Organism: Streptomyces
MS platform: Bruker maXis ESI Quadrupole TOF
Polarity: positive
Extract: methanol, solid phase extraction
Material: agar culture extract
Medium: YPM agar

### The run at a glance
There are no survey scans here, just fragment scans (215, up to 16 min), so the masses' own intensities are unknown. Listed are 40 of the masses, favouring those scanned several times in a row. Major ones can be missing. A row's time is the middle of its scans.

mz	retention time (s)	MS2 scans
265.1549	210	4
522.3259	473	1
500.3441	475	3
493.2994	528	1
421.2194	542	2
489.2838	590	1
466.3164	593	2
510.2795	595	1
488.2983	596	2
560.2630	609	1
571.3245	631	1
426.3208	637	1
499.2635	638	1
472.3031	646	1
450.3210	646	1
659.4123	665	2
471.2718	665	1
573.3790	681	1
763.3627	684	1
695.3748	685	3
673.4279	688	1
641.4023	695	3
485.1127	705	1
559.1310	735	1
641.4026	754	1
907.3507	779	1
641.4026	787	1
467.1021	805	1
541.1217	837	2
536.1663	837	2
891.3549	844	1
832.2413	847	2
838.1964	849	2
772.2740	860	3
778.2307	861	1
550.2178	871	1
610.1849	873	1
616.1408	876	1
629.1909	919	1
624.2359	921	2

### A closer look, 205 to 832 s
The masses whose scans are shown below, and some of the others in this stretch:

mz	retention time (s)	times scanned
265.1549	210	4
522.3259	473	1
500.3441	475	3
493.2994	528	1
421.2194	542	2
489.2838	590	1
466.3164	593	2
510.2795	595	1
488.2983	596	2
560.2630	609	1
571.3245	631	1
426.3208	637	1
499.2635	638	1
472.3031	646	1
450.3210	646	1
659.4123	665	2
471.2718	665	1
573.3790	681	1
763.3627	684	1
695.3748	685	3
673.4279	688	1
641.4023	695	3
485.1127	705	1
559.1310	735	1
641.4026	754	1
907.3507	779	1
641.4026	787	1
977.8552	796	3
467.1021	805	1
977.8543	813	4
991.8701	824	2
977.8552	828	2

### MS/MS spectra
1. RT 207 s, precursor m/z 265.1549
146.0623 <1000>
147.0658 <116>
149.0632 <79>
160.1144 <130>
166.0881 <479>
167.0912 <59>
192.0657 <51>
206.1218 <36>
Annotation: Ranked ion formulas (unconfirmed): C14H21N2O3+, score 0.19. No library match.

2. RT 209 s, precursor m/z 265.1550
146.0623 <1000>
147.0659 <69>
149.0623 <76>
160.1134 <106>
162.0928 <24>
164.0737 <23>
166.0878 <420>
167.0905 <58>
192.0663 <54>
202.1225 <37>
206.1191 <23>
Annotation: Ranked ion formulas (unconfirmed): C14H21N2O3+, score 0.31. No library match.

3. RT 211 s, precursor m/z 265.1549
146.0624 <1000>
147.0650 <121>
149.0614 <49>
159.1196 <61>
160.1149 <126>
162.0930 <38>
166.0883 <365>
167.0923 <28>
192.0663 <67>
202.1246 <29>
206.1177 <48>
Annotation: Ranked ion formulas (unconfirmed): C14H21N2O3+, score 0.25. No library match.

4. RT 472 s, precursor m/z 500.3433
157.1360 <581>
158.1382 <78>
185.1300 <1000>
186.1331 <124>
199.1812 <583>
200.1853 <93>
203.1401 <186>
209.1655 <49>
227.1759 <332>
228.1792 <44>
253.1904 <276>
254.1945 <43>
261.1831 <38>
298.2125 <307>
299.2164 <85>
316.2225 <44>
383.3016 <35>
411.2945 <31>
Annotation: Likely formula C24H45N5O6 ([M+H]+, ion C24H46N5O6+). (p = 0.99).
Peaks: 185.1300 = C9H17N2O2+ | 199.1812 = C11H23N2O+ | 203.1401 = C9H19N2O3+ | 209.1655 = C12H21N2O+ | 227.1759 = C12H23N2O2+ | 316.2225 = C15H30N3O4+

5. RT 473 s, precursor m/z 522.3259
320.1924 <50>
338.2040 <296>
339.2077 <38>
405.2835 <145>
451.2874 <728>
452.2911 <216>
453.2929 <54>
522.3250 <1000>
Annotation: Appears at about the same time as scan 4, and the two masses fit one molecule, C24H45N5O6, as [M+H]+ there and [M+Na]+ here. The ion is then C24H45N5NaO6+.
Peaks: 451.2874 = C21H40N4NaO5+ | 522.3250 = precursor

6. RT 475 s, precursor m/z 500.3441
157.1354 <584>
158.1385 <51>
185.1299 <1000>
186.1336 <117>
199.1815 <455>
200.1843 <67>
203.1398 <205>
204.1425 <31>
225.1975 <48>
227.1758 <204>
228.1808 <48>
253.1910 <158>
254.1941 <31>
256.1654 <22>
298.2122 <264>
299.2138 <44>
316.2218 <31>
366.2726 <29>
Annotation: Likely formula C24H45N5O6 ([M+H]+, ion C24H46N5O6+). (p = 0.99).
Peaks: 157.1354 = C8H17N2O+ | 185.1299 = C9H17N2O2+ | 199.1815 = C11H23N2O+ | 203.1398 = C9H19N2O3+ | 225.1975 = C13H25N2O+ | 227.1758 = C12H23N2O2+ | 253.1910 = C14H25N2O2+

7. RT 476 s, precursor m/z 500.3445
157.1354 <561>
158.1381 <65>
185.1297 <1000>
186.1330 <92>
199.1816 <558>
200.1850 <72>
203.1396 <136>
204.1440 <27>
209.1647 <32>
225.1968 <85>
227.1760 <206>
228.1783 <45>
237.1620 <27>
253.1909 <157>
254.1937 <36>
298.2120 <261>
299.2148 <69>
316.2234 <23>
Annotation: Likely formula C24H45N5O6 ([M+H]+, ion C24H46N5O6+). (p = 0.99).
Peaks: 157.1354 = C8H17N2O+ | 185.1297 = C9H17N2O2+ | 199.1816 = C11H23N2O+ | 203.1396 = C9H19N2O3+ | 225.1968 = C13H25N2O+ | 227.1760 = C12H23N2O2+ | 253.1909 = C14H25N2O2+

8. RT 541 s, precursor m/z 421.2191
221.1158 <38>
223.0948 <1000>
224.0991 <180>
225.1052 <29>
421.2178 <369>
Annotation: [M+Na]+ of C21H34O7; best candidate, uncertain: CCC(CC1CCC(C(C)C(=O)O)O1)OC(=O)C(C)C1CCC(CC(C)=O)O1. (p = 0.52).
Candidates for C21H34O7 [M+Na]+, with the chance of each: CCC(CC1CCC(C(C)C(=O)O)O1)OC(=O)C(C)C1CCC(CC(C)=O)O1: 0.52 | none of these: 0.48

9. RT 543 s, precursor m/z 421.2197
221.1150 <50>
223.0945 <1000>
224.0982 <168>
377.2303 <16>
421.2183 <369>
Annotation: [M+Na]+ of C21H34O7; best candidate, uncertain: CCC(CC1CCC(C(C)C(=O)O)O1)OC(=O)C(C)C1CCC(CC(C)=O)O1. (p = 0.52).
Candidates for C21H34O7 [M+Na]+, with the chance of each: CCC(CC1CCC(C(C)C(=O)O)O1)OC(=O)C(C)C1CCC(CC(C)=O)O1: 0.52 | none of these: 0.48
Peaks: 221.1150 = C11H18NaO3+ | 421.2183 = precursor

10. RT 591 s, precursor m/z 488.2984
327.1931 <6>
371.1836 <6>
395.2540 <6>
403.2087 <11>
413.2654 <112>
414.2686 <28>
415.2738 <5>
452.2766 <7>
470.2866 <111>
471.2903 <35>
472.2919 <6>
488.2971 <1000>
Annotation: Likely glycocholic acid, CC(CCC(=O)NCC(=O)O)C1CCC2C3C(O)CC4CC(O)CCC4(C)C3CC(O)C12C or a close isomer (C26H43NO6, [M+Na]+). (p = 0.81). Class: Steroids and steroid derivatives.
Candidates for C26H43NO6 [M+Na]+, with the chance of each: glycocholic acid, CC(CCC(=O)NCC(=O)O)C1CCC2C3C(O)CC4CC(O)CCC4(C)C3CC(O)C12C: 0.39 | CC(CCC(=O)NCC(=O)O)C1CCC2C3CC(O)C4CC(O)CCC4(C)C3CC(O)C12C: 0.11 | CC(CCC(=O)NCC(=O)O)C1CCC2C3(O)CCC4CC(O)CCC4(C)C3CC(O)C12C: 0.05 | none of these: 0.45
Peaks: 327.1931 = C19H28NaO3+ | 371.1836 = C20H28NaO5+ | 395.2540 = C24H36NaO3+ | 403.2087 = C21H32NaO6+ | 413.2654 = C24H38NaO4+ | 470.2866 = C26H41NNaO5+ | 488.2971 = precursor

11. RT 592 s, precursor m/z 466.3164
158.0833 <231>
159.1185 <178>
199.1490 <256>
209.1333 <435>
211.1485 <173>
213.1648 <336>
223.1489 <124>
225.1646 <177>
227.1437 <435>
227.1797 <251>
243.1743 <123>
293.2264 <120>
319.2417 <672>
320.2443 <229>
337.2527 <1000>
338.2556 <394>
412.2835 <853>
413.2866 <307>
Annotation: Appears at about the same time as scan 10, and together they fit one molecule, C26H43NO6, as [M+Na]+ there and [M+H]+ here. [M+H]+ of glycocholic acid (C26H43NO6); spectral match. CC(CCC(=O)NCC(=O)O)C1CCC2C3C(O)CC4CC(O)CCC4(C)C3CC(O)C12C. Belongs to Steroids and steroid derivatives.
Peaks: 158.0833 = C7H12NO3+ (piece *C(C)CCC(=O)NCC(=O)O) | 159.1185 = C12H15+ | 199.1490 = C15H19+ | 209.1333 = C16H17+ | 211.1485 = C16H19+ | 213.1648 = C16H21+ | 223.1489 = C17H19+ | 225.1646 = C17H21+ | 227.1437 = C16H19O+ | 227.1797 = C17H23+ | 243.1743 = C17H23O+ | 319.2417 = C24H31+ | 337.2527 = C24H33O+ | 412.2835 = C26H38NO3+

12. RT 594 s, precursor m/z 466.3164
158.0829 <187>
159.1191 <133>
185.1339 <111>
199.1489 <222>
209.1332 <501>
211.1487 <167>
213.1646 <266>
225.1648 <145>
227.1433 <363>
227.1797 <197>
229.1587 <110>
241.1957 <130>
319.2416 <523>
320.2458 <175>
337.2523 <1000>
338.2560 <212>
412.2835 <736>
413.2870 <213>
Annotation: Comes out with scan 10, and together they fit one molecule, C26H43NO6, as [M+Na]+ there and [M+H]+ here. Formula C26H43NO6, ion [M+H]+. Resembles glycocholic acid (CC(CCC(=O)NCC(=O)O)C1CCC2C3C(O)CC4CC(O)CCC4(C)C3CC(O)C12C) but not peak for peak; possibly an isomer.
Peaks: 158.0829 = C7H12NO3+ | 159.1191 = C12H15+ | 185.1339 = C14H17+ | 199.1489 = C15H19+ | 209.1332 = C16H17+ | 211.1487 = C16H19+ | 213.1646 = C16H21+ | 225.1648 = C17H21+ | 227.1433 = C16H19O+ | 227.1797 = C17H23+ | 229.1587 = C16H21O+ | 241.1957 = C18H25+ | 319.2416 = C24H31+ | 337.2523 = C24H33O+ | 412.2835 = C26H38NO3+

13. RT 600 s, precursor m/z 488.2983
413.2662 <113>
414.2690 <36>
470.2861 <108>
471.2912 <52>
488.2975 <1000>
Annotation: Likely glycocholic acid, CC(CCC(=O)NCC(=O)O)C1CCC2C3C(O)CC4CC(O)CCC4(C)C3CC(O)C12C or a close isomer (C26H43NO6, [M+Na]+). (p = 0.81).
Candidates for C26H43NO6 [M+Na]+, with the chance of each: glycocholic acid, CC(CCC(=O)NCC(=O)O)C1CCC2C3C(O)CC4CC(O)CCC4(C)C3CC(O)C12C: 0.39 | CC(CCC(=O)NCC(=O)O)C1CCC2C3CC(O)C4CC(O)CCC4(C)C3CC(O)C12C: 0.11 | CC(CCC(=O)NCC(=O)O)C1CCC2C3(O)CCC4CC(O)CCC4(C)C3CC(O)C12C: 0.05 | none of these: 0.45
Peaks: 413.2662 = C24H38NaO4+ | 470.2861 = C26H41NNaO5+ | 488.2975 = precursor

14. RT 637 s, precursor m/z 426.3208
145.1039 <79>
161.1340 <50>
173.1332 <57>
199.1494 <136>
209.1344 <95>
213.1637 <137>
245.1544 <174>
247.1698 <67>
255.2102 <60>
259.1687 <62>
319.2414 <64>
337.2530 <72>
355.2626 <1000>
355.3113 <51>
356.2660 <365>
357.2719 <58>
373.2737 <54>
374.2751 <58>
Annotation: cholic acid, CC(CCC(=O)O)C1CCC2C3C(O)CC4CC(O)CCC4(C)C3CC(O)C12C or a close isomer (C24H40O5, [M+NH4]+). (p = 0.96). Class: Steroids and steroid derivatives.
Candidates for C24H40O5 [M+NH4]+, with the chance of each: cholic acid, CC(CCC(=O)O)C1CCC2C3C(O)CC4CC(O)CCC4(C)C3CC(O)C12C: 0.44 | Muricholic acid, CC(CCC(=O)O)C1CCC2C3C(O)C(O)C4CC(O)CCC4(C)C3CCC12C: 0.10 | CC(CCC(=O)O)C1C(O)CC2C3C(O)CC4CCCCC4(C)C3CC(O)C21C: 0.07 | CC(CCC(=O)O)C1CC(O)C2C3CCC4CC(O)CCC4(C)C3C(O)CC12C: 0.05 | 1,3,12-Trihydroxycholan-24-oic acid, CC(CCC(=O)O)C1CCC2C3CCC4CC(O)CC(O)C4(C)C3CC(O)C12C: 0.04 | none of these: 0.30
Peaks: 161.1340 = C12H17+ | 173.1332 = C13H17+ | 199.1494 = C15H19+ | 209.1344 = C16H17+ | 213.1637 = C16H21+ | 337.2530 = C24H33O+ | 355.2626 = C24H35O2+ | 373.2737 = C24H37O3+

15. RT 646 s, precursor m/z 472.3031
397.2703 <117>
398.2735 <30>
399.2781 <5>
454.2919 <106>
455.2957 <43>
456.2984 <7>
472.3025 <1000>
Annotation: [M+Na]+ of C26H43NO5; best candidate, uncertain: glycodeoxycholic acid, CC(CCC(=O)NCC(=O)O)C1CCC2C3CCC4CC(O)CCC4(C)C3CC(O)C12C. (p = 0.68). Class: Steroids and steroid derivatives.
Candidates for C26H43NO5 [M+Na]+, with the chance of each: glycodeoxycholic acid, CC(CCC(=O)NCC(=O)O)C1CCC2C3CCC4CC(O)CCC4(C)C3CC(O)C12C: 0.68 | Glycoursodeoxycholic acid, CC(CCC(=O)NCC(=O)O)C1CCC2C3C(O)CC4CC(O)CCC4(C)C3CCC12C: 0.04 | Glycohyodeoxycholic acid, CC(CCC(=O)NCC(=O)O)C1CCC2C3CC(O)C4CC(O)CCC4(C)C3CCC12C: 0.04 | none of these: 0.24
Peaks: 397.2703 = C24H38NaO3+ | 454.2919 = C26H41NNaO4+ | 472.3025 = precursor

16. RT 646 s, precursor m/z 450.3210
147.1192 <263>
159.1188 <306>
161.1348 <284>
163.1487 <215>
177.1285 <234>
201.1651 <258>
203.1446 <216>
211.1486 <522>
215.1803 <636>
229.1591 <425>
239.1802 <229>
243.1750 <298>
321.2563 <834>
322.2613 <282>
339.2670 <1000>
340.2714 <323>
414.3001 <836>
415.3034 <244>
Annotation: Comes out with scan 15, and the two masses fit one molecule, C26H43NO5, as [M+Na]+ there and [M+H]+ here. Going by this scan only: Likely Glycoursodeoxycholic acid, CC(CCC(=O)NCC(=O)O)C1CCC2C3C(O)CC4CC(O)CCC4(C)C3CCC12C (C26H43NO5, [M+H]+). (p = 0.80). Class: Steroids and steroid derivatives.
Candidates for C26H43NO5 [M+H]+, with the chance of each: Glycoursodeoxycholic acid, CC(CCC(=O)NCC(=O)O)C1CCC2C3C(O)CC4CC(O)CCC4(C)C3CCC12C: 0.80 | glycodeoxycholic acid, CC(CCC(=O)NCC(=O)O)C1CCC2C3CCC4CC(O)CCC4(C)C3CC(O)C12C: 0.03 | none of these: 0.17
Peaks: 159.1188 = C12H15+ | 161.1348 = C12H17+ | 163.1487 = C12H19+ | 177.1285 = C12H17O+ | 201.1651 = C15H21+ | 203.1446 = C14H19O+ | 211.1486 = C16H19+ | 215.1803 = C16H23+ | 229.1591 = C16H21O+ | 239.1802 = C18H23+ | 243.1750 = C17H23O+ | 321.2563 = C24H33+ | 339.2670 = C24H35O+ | 414.3001 = C26H40NO3+

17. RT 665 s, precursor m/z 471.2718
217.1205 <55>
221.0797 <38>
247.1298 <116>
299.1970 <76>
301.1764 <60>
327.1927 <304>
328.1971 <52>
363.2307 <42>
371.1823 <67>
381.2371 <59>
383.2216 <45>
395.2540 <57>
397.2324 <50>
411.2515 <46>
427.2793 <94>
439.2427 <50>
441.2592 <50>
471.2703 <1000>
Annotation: Best ion formula, uncertain: C26H40NaO6+. (p = 0.88).
Peaks: 247.1298 = C13H20NaO3+ | 299.1970 = C18H28NaO2+ | 301.1764 = C17H26NaO3+ | 371.1823 = C20H28NaO5+ | 381.2371 = C23H34NaO3+ | 395.2540 = C24H36NaO3+ | 397.2324 = C23H34NaO4+ | 411.2515 = C24H36NaO4+ | 427.2793 = C25H40NaO4+ | 439.2427 = C25H36NaO5+ | 441.2592 = C25H38NaO5+ | 471.2703 = precursor

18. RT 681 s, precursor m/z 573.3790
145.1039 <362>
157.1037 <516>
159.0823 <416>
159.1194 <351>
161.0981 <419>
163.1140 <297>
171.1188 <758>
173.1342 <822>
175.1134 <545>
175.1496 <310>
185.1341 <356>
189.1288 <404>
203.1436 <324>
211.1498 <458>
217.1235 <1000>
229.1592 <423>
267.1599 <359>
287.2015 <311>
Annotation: Best ion formula, uncertain: C34H53O7+. (p = 0.54).
Peaks: 159.0823 = C11H11O+ | 161.0981 = C11H13O+ | 163.1140 = C11H15O+ | 171.1188 = C13H15+ | 173.1342 = C13H17+ | 175.1134 = C12H15O+ | 175.1496 = C13H19+ | 185.1341 = C14H17+ | 189.1288 = C13H17O+ | 203.1436 = C14H19O+ | 211.1498 = C16H19+ | 217.1235 = C14H17O2+ | 229.1592 = C16H21O+ | 267.1599 = C15H23O4+ | 287.2015 = C19H27O2+

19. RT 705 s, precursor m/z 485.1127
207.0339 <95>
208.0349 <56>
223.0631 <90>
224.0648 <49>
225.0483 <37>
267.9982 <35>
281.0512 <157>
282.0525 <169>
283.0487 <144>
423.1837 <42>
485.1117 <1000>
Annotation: Likely siloxane background ion. (p = 0.95)

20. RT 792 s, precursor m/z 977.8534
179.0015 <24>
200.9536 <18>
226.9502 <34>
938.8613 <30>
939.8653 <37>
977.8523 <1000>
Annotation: Likely siloxane background ion. This scan alone may not settle the call. (p = 0.93)

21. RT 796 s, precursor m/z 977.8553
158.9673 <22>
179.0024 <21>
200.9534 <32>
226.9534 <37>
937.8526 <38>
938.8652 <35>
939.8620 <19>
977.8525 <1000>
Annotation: Likely siloxane background ion. This scan alone may not settle the call. (p = 0.93)

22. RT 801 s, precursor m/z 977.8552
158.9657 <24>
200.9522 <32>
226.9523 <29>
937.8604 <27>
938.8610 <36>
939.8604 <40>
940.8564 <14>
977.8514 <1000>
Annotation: Likely siloxane background ion. This scan alone may not settle the call. (p = 0.93)

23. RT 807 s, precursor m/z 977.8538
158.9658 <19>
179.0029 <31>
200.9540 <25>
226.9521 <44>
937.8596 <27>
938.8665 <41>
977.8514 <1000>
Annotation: Likely siloxane background ion. This scan alone may not settle the call. (p = 0.93)

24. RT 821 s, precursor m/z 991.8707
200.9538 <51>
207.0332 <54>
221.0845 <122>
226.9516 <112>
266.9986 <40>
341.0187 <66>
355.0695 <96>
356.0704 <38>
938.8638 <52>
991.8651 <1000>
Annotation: Likely siloxane background ion. (p = 0.95)

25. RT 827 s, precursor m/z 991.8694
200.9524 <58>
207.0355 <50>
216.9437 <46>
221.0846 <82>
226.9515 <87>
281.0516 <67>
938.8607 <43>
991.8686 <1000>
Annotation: Likely siloxane background ion. (p = 0.95)

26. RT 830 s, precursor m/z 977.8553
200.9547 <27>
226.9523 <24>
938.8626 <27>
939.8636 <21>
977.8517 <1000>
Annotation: Likely siloxane background ion. This scan alone may not settle the call. (p = 0.93)

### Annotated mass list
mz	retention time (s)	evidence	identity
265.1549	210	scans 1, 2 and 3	unlabelled
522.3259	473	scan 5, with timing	probably [M+Na]+ of the molecule that gives 500.3441 (C24H45N5O6)
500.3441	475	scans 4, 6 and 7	probably C24H45N5O6 [M+H]+
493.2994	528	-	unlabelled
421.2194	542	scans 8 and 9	tentatively CCC(CC1CCC(C(C)C(=O)O)O1)OC(=O)C(C)C1CCC(CC(C)=O)O1, C21H34O7 [M+Na]+
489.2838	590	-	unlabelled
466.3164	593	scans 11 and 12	putatively glycocholic acid, C26H43NO6 [M+H]+
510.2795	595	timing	probably [M+2Na-H]+ of the molecule that gives 466.3164 (putatively glycocholic acid)
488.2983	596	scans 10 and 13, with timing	probably [M+Na]+ of the molecule that gives 466.3164 (putatively glycocholic acid)
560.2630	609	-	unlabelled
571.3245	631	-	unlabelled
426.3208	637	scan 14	cholic acid or an isomer, C24H40O5 [M+NH4]+
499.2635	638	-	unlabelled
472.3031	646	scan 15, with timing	tentatively glycodeoxycholic acid, C26H43NO5 [M+Na]+, though it may just be [M+Na]+ of the molecule that gives 450.3210 (likely Glycoursodeoxycholic acid)
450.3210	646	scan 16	likely Glycoursodeoxycholic acid, C26H43NO5 [M+H]+
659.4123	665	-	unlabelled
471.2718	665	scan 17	tentatively C26H40NaO6+
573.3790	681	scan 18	tentatively C34H53O7+
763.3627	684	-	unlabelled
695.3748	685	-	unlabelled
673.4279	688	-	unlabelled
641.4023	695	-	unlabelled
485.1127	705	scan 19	probably a siloxane background ion
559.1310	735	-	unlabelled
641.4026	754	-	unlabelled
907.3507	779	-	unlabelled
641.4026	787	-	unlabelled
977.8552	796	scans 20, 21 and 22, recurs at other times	probably a siloxane background ion (perhaps background, or a peak's tail)
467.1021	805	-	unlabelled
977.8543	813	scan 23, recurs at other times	probably a siloxane background ion (perhaps background, or a peak's tail)
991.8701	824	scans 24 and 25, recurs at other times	probably a siloxane background ion (perhaps background, or a peak's tail)
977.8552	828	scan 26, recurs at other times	probably a siloxane background ion (perhaps background, or a peak's tail)

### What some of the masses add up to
- At 475 s, 2 masses probably come from one molecule, C24H45N5O6: 500.3441 [M+H]+ and 522.3259 [M+Na]+.
- At 593 s, 3 masses probably come from one molecule, putatively glycocholic acid (C26H43NO6): 466.3164 [M+H]+, 488.2983 [M+Na]+ and 510.2795 [M+2Na-H]+.